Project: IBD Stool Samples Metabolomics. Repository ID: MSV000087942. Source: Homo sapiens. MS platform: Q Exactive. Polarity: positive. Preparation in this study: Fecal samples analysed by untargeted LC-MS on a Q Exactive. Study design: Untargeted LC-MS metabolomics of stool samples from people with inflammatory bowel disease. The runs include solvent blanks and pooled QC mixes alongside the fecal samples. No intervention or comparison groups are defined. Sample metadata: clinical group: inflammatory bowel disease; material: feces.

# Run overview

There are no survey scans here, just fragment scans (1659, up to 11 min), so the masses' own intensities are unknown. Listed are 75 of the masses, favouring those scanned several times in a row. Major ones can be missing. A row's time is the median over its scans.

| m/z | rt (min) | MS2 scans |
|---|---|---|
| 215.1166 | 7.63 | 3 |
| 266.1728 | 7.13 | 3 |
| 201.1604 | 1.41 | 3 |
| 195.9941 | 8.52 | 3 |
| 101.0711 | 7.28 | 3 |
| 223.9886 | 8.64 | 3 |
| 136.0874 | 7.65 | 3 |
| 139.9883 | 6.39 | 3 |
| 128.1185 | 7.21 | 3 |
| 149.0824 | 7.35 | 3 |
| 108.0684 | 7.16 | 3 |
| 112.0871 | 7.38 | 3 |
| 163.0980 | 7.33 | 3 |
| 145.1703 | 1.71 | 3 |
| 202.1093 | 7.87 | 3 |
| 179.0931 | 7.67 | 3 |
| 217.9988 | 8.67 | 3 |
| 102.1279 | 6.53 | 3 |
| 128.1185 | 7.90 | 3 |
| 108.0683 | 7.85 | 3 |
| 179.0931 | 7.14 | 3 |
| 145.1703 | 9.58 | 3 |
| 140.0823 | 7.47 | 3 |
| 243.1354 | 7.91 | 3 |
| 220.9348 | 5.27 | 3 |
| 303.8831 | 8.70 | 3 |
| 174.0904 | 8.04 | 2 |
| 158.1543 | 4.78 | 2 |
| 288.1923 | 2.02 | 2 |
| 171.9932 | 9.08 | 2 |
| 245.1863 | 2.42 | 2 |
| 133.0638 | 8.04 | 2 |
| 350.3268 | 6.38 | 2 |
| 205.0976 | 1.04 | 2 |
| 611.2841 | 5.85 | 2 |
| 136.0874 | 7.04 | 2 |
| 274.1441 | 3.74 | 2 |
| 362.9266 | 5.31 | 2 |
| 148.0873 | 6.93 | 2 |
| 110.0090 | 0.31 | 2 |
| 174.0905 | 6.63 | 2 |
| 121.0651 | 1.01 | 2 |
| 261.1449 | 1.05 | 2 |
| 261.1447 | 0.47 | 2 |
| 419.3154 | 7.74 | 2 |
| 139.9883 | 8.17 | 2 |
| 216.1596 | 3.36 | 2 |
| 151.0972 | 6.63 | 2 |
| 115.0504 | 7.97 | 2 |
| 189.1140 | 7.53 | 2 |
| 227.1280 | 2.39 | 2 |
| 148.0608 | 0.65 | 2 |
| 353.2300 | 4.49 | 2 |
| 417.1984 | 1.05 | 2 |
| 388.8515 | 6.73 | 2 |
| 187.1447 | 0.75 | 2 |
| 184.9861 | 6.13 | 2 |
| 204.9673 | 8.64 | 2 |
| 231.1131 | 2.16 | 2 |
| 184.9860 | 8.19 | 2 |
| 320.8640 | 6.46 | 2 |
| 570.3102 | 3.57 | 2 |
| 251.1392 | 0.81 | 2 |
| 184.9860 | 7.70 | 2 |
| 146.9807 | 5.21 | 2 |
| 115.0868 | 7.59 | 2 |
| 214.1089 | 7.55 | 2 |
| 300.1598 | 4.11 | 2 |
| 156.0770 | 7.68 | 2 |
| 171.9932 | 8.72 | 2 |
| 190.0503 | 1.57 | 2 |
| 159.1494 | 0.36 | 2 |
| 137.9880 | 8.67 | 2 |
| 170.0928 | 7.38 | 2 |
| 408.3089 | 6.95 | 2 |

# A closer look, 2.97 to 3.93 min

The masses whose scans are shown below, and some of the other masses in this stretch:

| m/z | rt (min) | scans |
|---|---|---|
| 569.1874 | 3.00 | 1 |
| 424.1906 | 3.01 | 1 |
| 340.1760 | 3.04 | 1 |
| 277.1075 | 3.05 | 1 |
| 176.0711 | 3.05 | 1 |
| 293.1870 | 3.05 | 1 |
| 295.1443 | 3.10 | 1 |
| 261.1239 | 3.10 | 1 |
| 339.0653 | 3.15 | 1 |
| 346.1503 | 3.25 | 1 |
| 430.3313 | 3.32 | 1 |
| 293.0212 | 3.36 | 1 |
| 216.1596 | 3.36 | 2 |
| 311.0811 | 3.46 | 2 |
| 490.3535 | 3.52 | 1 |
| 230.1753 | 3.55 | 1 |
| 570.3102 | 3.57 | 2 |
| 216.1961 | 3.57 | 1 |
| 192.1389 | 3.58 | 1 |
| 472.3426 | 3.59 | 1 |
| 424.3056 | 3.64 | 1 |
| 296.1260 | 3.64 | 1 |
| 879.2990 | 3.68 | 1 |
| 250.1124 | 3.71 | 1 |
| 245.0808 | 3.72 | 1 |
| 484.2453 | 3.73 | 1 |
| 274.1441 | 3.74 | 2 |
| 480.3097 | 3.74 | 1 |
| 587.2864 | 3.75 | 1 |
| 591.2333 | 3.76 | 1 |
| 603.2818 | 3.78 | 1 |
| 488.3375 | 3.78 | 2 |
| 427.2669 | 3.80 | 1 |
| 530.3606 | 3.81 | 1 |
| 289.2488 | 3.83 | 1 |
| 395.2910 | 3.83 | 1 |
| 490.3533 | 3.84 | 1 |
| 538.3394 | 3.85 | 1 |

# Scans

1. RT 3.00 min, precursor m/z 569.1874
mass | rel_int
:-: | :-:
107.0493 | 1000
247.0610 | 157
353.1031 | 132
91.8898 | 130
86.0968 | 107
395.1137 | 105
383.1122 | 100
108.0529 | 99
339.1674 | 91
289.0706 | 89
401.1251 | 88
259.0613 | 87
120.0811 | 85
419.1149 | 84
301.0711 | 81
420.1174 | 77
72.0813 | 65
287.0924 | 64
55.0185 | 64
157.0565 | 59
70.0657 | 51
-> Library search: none. No confident formula. Small ions: 120.0811 C8H10N+, 107.0493 C7H7O+, 86.0968 C5H12N+, 72.0813 C4H10N+.

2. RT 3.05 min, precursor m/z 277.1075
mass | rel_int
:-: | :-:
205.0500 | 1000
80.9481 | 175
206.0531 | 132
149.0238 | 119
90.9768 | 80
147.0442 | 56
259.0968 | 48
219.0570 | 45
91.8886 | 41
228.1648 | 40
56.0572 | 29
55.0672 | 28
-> Likely formula C15H16O5 ([M+H]+, ion C15H17O5+). Estimated probability 0.90. Class: Coumarins and derivatives.
Peak formulas, by exact mass: 147.0442 C9H7O2+ (C6H10O3 lost); 149.0238 C8H5O3+ (C7H12O2 lost); 205.0500 C11H9O4+ (C4H8O lost); 259.0968 C15H15O4+ (H2O lost)

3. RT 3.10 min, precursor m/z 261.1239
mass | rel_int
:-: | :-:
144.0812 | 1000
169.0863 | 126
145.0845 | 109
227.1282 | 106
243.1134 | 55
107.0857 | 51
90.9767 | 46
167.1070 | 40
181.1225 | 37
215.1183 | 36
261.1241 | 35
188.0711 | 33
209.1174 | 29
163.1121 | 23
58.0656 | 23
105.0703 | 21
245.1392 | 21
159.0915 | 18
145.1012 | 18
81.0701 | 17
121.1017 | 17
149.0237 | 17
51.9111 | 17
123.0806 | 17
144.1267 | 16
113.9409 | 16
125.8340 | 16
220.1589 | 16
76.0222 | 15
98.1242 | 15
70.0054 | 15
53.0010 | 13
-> Likely formula C14H16N2O3 ([M+H]+, ion C14H17N2O3+). Estimated probability 0.94.
Peak formulas, by exact mass: 107.0857 C8H11+ (C6H6N2O3 lost); 144.0812 C10H10N+ (C4H7NO3 lost); 167.1070 C10H15O2+ (C4H2N2O lost); 169.0863 C9H13O3+ (C5H4N2 lost); 243.1134 C14H15N2O2+ (H2O lost); 261.1241 C14H17N2O3+ precursor

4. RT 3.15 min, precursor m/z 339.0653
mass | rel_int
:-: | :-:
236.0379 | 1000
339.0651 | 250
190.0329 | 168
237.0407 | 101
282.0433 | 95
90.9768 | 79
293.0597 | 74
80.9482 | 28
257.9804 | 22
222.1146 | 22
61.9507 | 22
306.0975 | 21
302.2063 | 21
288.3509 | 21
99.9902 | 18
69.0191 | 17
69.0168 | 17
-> Likely formula C14H14N2O6S ([M+H]+, ion C14H15N2O6S+). Estimated probability 0.96.
Peak formulas, by exact mass: 190.0329 C10H8NOS+ (C4H7NO5 lost); 236.0379 C11H10NO3S+ (C3H5NO3 lost); 282.0433 C12H12NO5S+ (C2H3NO lost); 293.0597 C13H13N2O4S+ (CH2O2 lost); 339.0651 C14H15N2O6S+ precursor

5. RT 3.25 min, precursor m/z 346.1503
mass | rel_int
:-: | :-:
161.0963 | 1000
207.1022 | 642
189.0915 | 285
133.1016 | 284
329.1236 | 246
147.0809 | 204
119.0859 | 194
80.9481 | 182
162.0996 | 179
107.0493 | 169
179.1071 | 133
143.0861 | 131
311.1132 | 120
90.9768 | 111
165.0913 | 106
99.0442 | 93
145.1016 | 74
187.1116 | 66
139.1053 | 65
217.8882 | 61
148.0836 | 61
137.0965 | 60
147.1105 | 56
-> Likely formula C15H20O8 ([M+NH4]+, ion C15H24NO8+). Estimated probability 0.93.
Peak formulas, by exact mass: 99.0442 C5H7O2+; 107.0493 C7H7O+; 119.0859 C9H11+; 133.1016 C10H13+; 137.0965 C9H13O+; 143.0861 C11H11+; 145.1016 C11H13+; 147.0809 C10H11O+ (C5H13NO7 lost); 161.0963 C11H13O+ (C4H11NO7 lost); 165.0913 C10H13O2+ (C5H11NO6 lost); 179.1071 C11H15O2+ (C4H9NO6 lost); 187.1116 C13H15O+; 189.0915 C12H13O2+; 207.1022 C12H15O3+ (C3H9NO5 lost); 311.1132 C15H19O7+ (H2O + NH3 lost); 329.1236 C15H21O8+ (NH3 lost)

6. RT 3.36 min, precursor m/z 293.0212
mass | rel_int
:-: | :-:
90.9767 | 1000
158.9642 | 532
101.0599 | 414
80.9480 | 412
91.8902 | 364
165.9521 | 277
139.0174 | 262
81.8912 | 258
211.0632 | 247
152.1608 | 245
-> Likely inorganic or metal-containing ion. Estimated probability 0.65.

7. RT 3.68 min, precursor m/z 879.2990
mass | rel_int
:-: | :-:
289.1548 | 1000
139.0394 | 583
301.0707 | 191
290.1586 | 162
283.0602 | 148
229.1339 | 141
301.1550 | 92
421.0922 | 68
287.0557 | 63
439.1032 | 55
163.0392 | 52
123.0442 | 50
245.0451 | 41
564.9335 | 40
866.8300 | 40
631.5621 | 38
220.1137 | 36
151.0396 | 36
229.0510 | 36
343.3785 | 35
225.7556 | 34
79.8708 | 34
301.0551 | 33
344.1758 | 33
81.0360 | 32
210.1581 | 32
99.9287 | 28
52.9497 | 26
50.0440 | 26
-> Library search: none. No confident formula. Small ions: 139.0394 C7H7O3+, 123.0442 C7H7O2+.

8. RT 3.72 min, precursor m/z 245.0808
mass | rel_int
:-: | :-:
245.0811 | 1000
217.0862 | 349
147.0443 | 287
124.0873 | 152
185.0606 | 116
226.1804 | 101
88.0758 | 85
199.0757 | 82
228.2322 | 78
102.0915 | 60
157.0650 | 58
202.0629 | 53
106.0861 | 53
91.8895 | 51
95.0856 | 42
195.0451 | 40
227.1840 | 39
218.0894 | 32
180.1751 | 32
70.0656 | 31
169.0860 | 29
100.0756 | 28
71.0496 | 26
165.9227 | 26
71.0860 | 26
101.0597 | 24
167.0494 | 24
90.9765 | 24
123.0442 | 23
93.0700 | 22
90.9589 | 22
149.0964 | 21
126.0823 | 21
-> Tentatively 6-[(E)-2-(4-hydroxyphenyl)ethenyl]-4-methoxypyran-2-one, COc1cc(C=Cc2ccc(O)cc2)oc(=O)c1 or a related isomer (C14H12O4, [M+H]+). Estimated probability 0.59.
Peak formulas, by exact mass: 71.0496 C4H7O+ (C10H6O3 lost); 93.0700 C7H9+ (C7H4O4 lost); 123.0442 C7H7O2+ (C7H6O2 lost); 147.0443 C9H7O2+ (C5H6O2 lost); 157.0650 C11H9O+ (C3H4O3 lost); 167.0494 C12H7O+ (C2H6O3 lost); 185.0606 C12H9O2+ (C2H4O2 lost); 195.0451 C13H7O2+; 199.0757 C13H11O2+ (CH2O2 lost); 202.0629 C12H10O3+•; 217.0862 C13H13O3+ (CO lost); 245.0811 C14H13O4+ precursor
Chance of each structure for C14H12O4 [M+H]+: 6-[(E)-2-(4-hydroxyphenyl)ethenyl]-4-methoxypyran-2-one, COc1cc(C=Cc2ccc(O)cc2)oc(=O)c1: 22%; none of these: 78%

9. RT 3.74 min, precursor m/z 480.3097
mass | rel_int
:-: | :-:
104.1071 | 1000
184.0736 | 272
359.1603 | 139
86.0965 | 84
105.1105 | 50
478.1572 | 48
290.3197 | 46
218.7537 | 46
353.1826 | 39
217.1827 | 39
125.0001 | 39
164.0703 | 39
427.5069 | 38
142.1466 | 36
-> Tentatively the lipid LPC 15:1 (C23H46NO7P, [M+H]+). Estimated probability 0.54.
Peak formulas, by exact mass: 86.0965 C5H12N+; 104.1071 C5H14NO+; 184.0736 C5H15NO4P+

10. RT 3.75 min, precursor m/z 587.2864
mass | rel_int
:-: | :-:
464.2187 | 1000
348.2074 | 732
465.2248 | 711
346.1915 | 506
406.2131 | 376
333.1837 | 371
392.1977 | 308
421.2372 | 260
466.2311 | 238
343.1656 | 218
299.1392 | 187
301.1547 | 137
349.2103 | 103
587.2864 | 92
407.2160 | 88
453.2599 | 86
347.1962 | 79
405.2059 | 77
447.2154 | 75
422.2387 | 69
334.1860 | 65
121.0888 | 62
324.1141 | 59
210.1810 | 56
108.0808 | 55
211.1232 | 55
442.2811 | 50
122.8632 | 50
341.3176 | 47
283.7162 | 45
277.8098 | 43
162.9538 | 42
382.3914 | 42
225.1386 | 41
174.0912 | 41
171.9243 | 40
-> Likely formula C33H38N4O6 ([M+H]+, ion C33H39N4O6+). Estimated probability 0.96. Class: Tetrapyrroles and derivatives.
Peak formulas, by exact mass: 108.0808 C7H10N+; 174.0912 C11H12NO+; 211.1232 C14H15N2+; 225.1386 C15H17N2+; 299.1392 C17H19N2O3+; 301.1547 C17H21N2O3+; 324.1141 C21H14N3O+; 333.1837 C21H23N3O+•; 343.1656 C19H23N2O4+; 346.1915 C22H24N3O+; 348.2074 C22H26N3O+; 392.1977 C23H26N3O3+ (C10H13NO3 lost); 405.2059 C26H29O4+ (C7H10N4O2 lost); 406.2131 C24H28N3O3+ (C9H11NO3 lost); 421.2372 C27H33O4+ (C6H6N4O2 lost); 464.2187 C26H30N3O5+ (C7H9NO lost); 587.2864 C33H39N4O6+ precursor
Chance of each structure for C33H38N4O6 [M+H]+: C=CC1=C(C)C(Cc2[nH]c(C=c3[nH]c(=CC4=NC(=O)C(C)C4=CC)c(C)c3CCC(=O)O)c(CCC(=O)O)c2C)NC1=O: 22%; none of these: 78%

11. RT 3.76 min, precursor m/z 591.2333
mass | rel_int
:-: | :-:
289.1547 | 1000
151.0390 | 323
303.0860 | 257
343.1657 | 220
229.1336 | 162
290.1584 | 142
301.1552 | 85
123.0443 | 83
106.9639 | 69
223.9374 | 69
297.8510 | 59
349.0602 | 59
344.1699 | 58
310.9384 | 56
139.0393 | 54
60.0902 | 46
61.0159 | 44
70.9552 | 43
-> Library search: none. No confident formula. Small ions: 139.0393 C7H7O3+, 123.0443 C7H7O2+.

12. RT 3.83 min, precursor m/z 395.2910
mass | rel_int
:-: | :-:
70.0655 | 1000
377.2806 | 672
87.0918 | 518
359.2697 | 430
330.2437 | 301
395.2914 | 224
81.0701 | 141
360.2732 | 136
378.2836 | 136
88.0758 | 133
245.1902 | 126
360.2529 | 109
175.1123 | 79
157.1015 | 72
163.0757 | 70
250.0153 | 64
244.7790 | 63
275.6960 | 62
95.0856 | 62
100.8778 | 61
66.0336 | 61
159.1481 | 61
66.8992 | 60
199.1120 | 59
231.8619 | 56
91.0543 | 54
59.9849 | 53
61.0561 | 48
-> Likely formula C22H38N2O4 ([M+H]+, ion C22H39N2O4+). Estimated probability 0.81.
Peak formulas, by exact mass: 66.0336 C4H4N+; 70.0655 C4H8N+; 81.0701 C6H9+; 87.0918 C4H11N2+; 88.0758 C4H10NO+; 91.0543 C7H7+; 95.0856 C7H11+; 157.1015 C12H13+; 163.0757 C10H11O2+; 175.1123 C12H15O+; 199.1120 C14H15O+; 245.1902 C17H25O+ (C5H14N2O3 lost); 330.2437 C21H32NO2+; 359.2697 C22H35N2O2+ (2 H2O lost); 377.2806 C22H37N2O3+ (H2O lost); 395.2914 C22H39N2O4+ precursor

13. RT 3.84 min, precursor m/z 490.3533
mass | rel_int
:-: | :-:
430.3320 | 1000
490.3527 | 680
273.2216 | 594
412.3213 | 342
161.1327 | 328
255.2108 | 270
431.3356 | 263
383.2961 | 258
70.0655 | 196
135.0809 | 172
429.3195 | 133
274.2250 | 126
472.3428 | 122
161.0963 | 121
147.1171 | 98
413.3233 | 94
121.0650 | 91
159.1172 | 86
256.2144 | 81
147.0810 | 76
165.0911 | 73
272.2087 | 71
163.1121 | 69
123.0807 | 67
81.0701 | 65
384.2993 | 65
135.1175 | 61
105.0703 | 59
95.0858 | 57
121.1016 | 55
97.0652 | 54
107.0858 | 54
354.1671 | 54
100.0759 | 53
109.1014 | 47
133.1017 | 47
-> Composition C29H48NO5+; not identified further. Estimated probability 1.00. Class: Steroids and steroid derivatives.
Peak formulas, by exact mass: 70.0655 C4H8N+; 81.0701 C6H9+; 95.0858 C7H11+; 97.0652 C6H9O+; 100.0759 C5H10NO+; 105.0703 C8H9+; 107.0858 C8H11+; 109.1014 C8H13+; 121.0650 C8H9O+; 121.1016 C9H13+; 123.0807 C8H11O+; 133.1017 C10H13+; 135.0809 C9H11O+; 135.1175 C10H15+; 147.0810 C10H11O+; 147.1171 C11H15+; 159.1172 C12H15+; 161.0963 C11H13O+; 161.1327 C12H17+; 163.1121 C11H15O+; 165.0911 C10H13O2+; 255.2108 C19H27+; 273.2216 C19H29O+; 383.2961 C26H39O2+ (C3H9NO3 lost); 412.3213 C27H42NO2+ (C2H6O3 lost); 430.3320 C27H44NO3+ (C2H4O2 lost); 472.3428 C29H46NO4+ (H2O lost); 490.3527 C29H48NO5+ precursor

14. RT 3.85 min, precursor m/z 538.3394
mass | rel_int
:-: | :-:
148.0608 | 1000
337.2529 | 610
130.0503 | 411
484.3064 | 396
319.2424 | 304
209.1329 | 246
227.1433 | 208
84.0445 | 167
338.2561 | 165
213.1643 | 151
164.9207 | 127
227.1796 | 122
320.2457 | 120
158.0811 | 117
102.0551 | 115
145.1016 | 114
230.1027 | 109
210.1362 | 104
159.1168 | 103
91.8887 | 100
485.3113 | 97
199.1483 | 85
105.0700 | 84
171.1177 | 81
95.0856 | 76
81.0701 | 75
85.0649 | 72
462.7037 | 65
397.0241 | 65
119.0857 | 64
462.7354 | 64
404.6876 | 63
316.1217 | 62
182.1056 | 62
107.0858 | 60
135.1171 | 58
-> [M+H]+ of C29H47NO8. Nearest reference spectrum Glu-CA, C(CC(=O)O)C(NC(=O)CCC(C)C1CCC2C3C(O)CC4CC(O)CCC4(C)C3CC(O)C12C)C(=O)O; the fit is partial, so an isomer is as likely. Ambiguous: Glu-aMCA (CC(CCC(=O)NC(CCC(=O)O)C(=O)O)C1CCC2C3C(O)C(O)C4CC(O)CCC4(C)C3CCC12C) fits too.
Peak formulas, by exact mass: 84.0445 C4H6NO+; 95.0856 C7H11+; 102.0551 C4H8NO2+; 107.0858 C8H11+; 119.0857 C9H11+; 130.0503 C5H8NO3+; 145.1016 C11H13+; 148.0608 C5H10NO4+; 159.1168 C12H15+; 171.1177 C13H15+; 199.1483 C15H19+; 209.1329 C16H17+; 213.1643 C16H21+; 227.1433 C16H19O+; 227.1796 C17H23+; 230.1027 C10H16NO5+; 484.3064 C29H42NO5+ (3 H2O lost)

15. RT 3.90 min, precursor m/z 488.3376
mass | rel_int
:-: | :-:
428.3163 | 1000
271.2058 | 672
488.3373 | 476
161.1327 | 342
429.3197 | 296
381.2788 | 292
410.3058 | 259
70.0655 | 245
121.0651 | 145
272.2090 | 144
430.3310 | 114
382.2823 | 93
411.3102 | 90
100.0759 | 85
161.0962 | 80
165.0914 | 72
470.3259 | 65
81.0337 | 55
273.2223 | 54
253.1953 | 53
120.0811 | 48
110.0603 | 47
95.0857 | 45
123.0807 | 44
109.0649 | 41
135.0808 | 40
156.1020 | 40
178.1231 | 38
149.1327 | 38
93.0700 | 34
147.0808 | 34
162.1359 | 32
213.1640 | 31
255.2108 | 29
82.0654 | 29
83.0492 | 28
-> Composition C29H46NO5+; not identified further. Estimated probability 1.00. Class: Steroids and steroid derivatives.
Peak formulas, by exact mass: 70.0655 C4H8N+; 81.0337 C5H5O+; 95.0857 C7H11+; 100.0759 C5H10NO+; 109.0649 C7H9O+; 110.0603 C6H8NO+; 120.0811 C8H10N+; 121.0651 C8H9O+; 123.0807 C8H11O+; 135.0808 C9H11O+; 156.1020 C8H14NO2+; 161.0962 C11H13O+; 161.1327 C12H17+; 165.0914 C10H13O2+; 253.1953 C19H25+; 271.2058 C19H27O+; 273.2223 C19H29O+; 381.2788 C26H37O2+ (C3H9NO3 lost); 410.3058 C27H40NO2+ (C2H6O3 lost); 428.3163 C27H42NO3+ (C2H4O2 lost); 488.3373 C29H46NO5+ precursor

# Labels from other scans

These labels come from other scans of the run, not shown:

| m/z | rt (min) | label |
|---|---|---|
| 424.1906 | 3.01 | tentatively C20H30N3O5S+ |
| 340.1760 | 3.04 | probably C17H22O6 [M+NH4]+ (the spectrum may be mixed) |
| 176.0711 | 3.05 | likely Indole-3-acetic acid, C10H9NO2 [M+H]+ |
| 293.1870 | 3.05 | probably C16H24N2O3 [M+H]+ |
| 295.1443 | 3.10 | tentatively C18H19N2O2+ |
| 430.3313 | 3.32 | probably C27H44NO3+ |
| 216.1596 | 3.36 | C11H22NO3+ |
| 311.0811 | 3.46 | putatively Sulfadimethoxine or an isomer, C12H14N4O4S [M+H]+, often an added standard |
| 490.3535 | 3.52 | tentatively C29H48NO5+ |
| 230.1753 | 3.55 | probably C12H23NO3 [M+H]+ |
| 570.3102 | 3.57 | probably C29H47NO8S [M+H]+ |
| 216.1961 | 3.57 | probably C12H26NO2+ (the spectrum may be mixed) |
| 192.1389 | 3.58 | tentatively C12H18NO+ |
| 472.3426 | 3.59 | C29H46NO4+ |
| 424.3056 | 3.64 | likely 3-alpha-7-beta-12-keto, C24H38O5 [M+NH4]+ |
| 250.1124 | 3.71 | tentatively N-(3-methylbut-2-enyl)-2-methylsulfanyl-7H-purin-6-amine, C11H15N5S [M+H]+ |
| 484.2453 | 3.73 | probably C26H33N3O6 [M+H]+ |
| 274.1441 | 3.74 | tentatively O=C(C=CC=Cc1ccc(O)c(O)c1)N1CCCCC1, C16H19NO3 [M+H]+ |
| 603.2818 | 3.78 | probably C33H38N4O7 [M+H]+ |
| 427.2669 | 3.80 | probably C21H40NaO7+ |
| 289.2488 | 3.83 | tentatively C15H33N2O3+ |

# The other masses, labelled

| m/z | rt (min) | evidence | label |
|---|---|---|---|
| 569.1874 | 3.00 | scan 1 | unassigned |
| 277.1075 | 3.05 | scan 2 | probably C15H16O5 [M+H]+ |
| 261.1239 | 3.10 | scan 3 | probably C14H16N2O3 [M+H]+ |
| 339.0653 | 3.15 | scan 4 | probably C14H14N2O6S [M+H]+ |
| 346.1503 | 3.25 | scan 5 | probably C15H20O8 [M+NH4]+ |
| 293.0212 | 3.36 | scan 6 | probably an inorganic or metal-containing ion |
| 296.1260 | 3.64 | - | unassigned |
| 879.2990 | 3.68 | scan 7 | unassigned |
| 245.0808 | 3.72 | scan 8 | tentatively 6-[(E)-2-(4-hydroxyphenyl)ethenyl]-4-methoxypyran-2-one or an isomer, C14H12O4 [M+H]+ |
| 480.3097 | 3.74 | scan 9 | tentatively LPC 15:1, C23H46NO7P [M+H]+ |
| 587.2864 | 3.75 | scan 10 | probably C33H38N4O6 [M+H]+ |
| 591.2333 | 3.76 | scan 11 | unassigned |
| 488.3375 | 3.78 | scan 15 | C29H46NO5+ |
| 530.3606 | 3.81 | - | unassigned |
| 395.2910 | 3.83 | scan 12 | probably C22H38N2O4 [M+H]+ |
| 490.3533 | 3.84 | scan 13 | C29H48NO5+ |
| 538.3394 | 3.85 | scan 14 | tentatively Glu-CA or an isomer, C29H47NO8 [M+H]+ |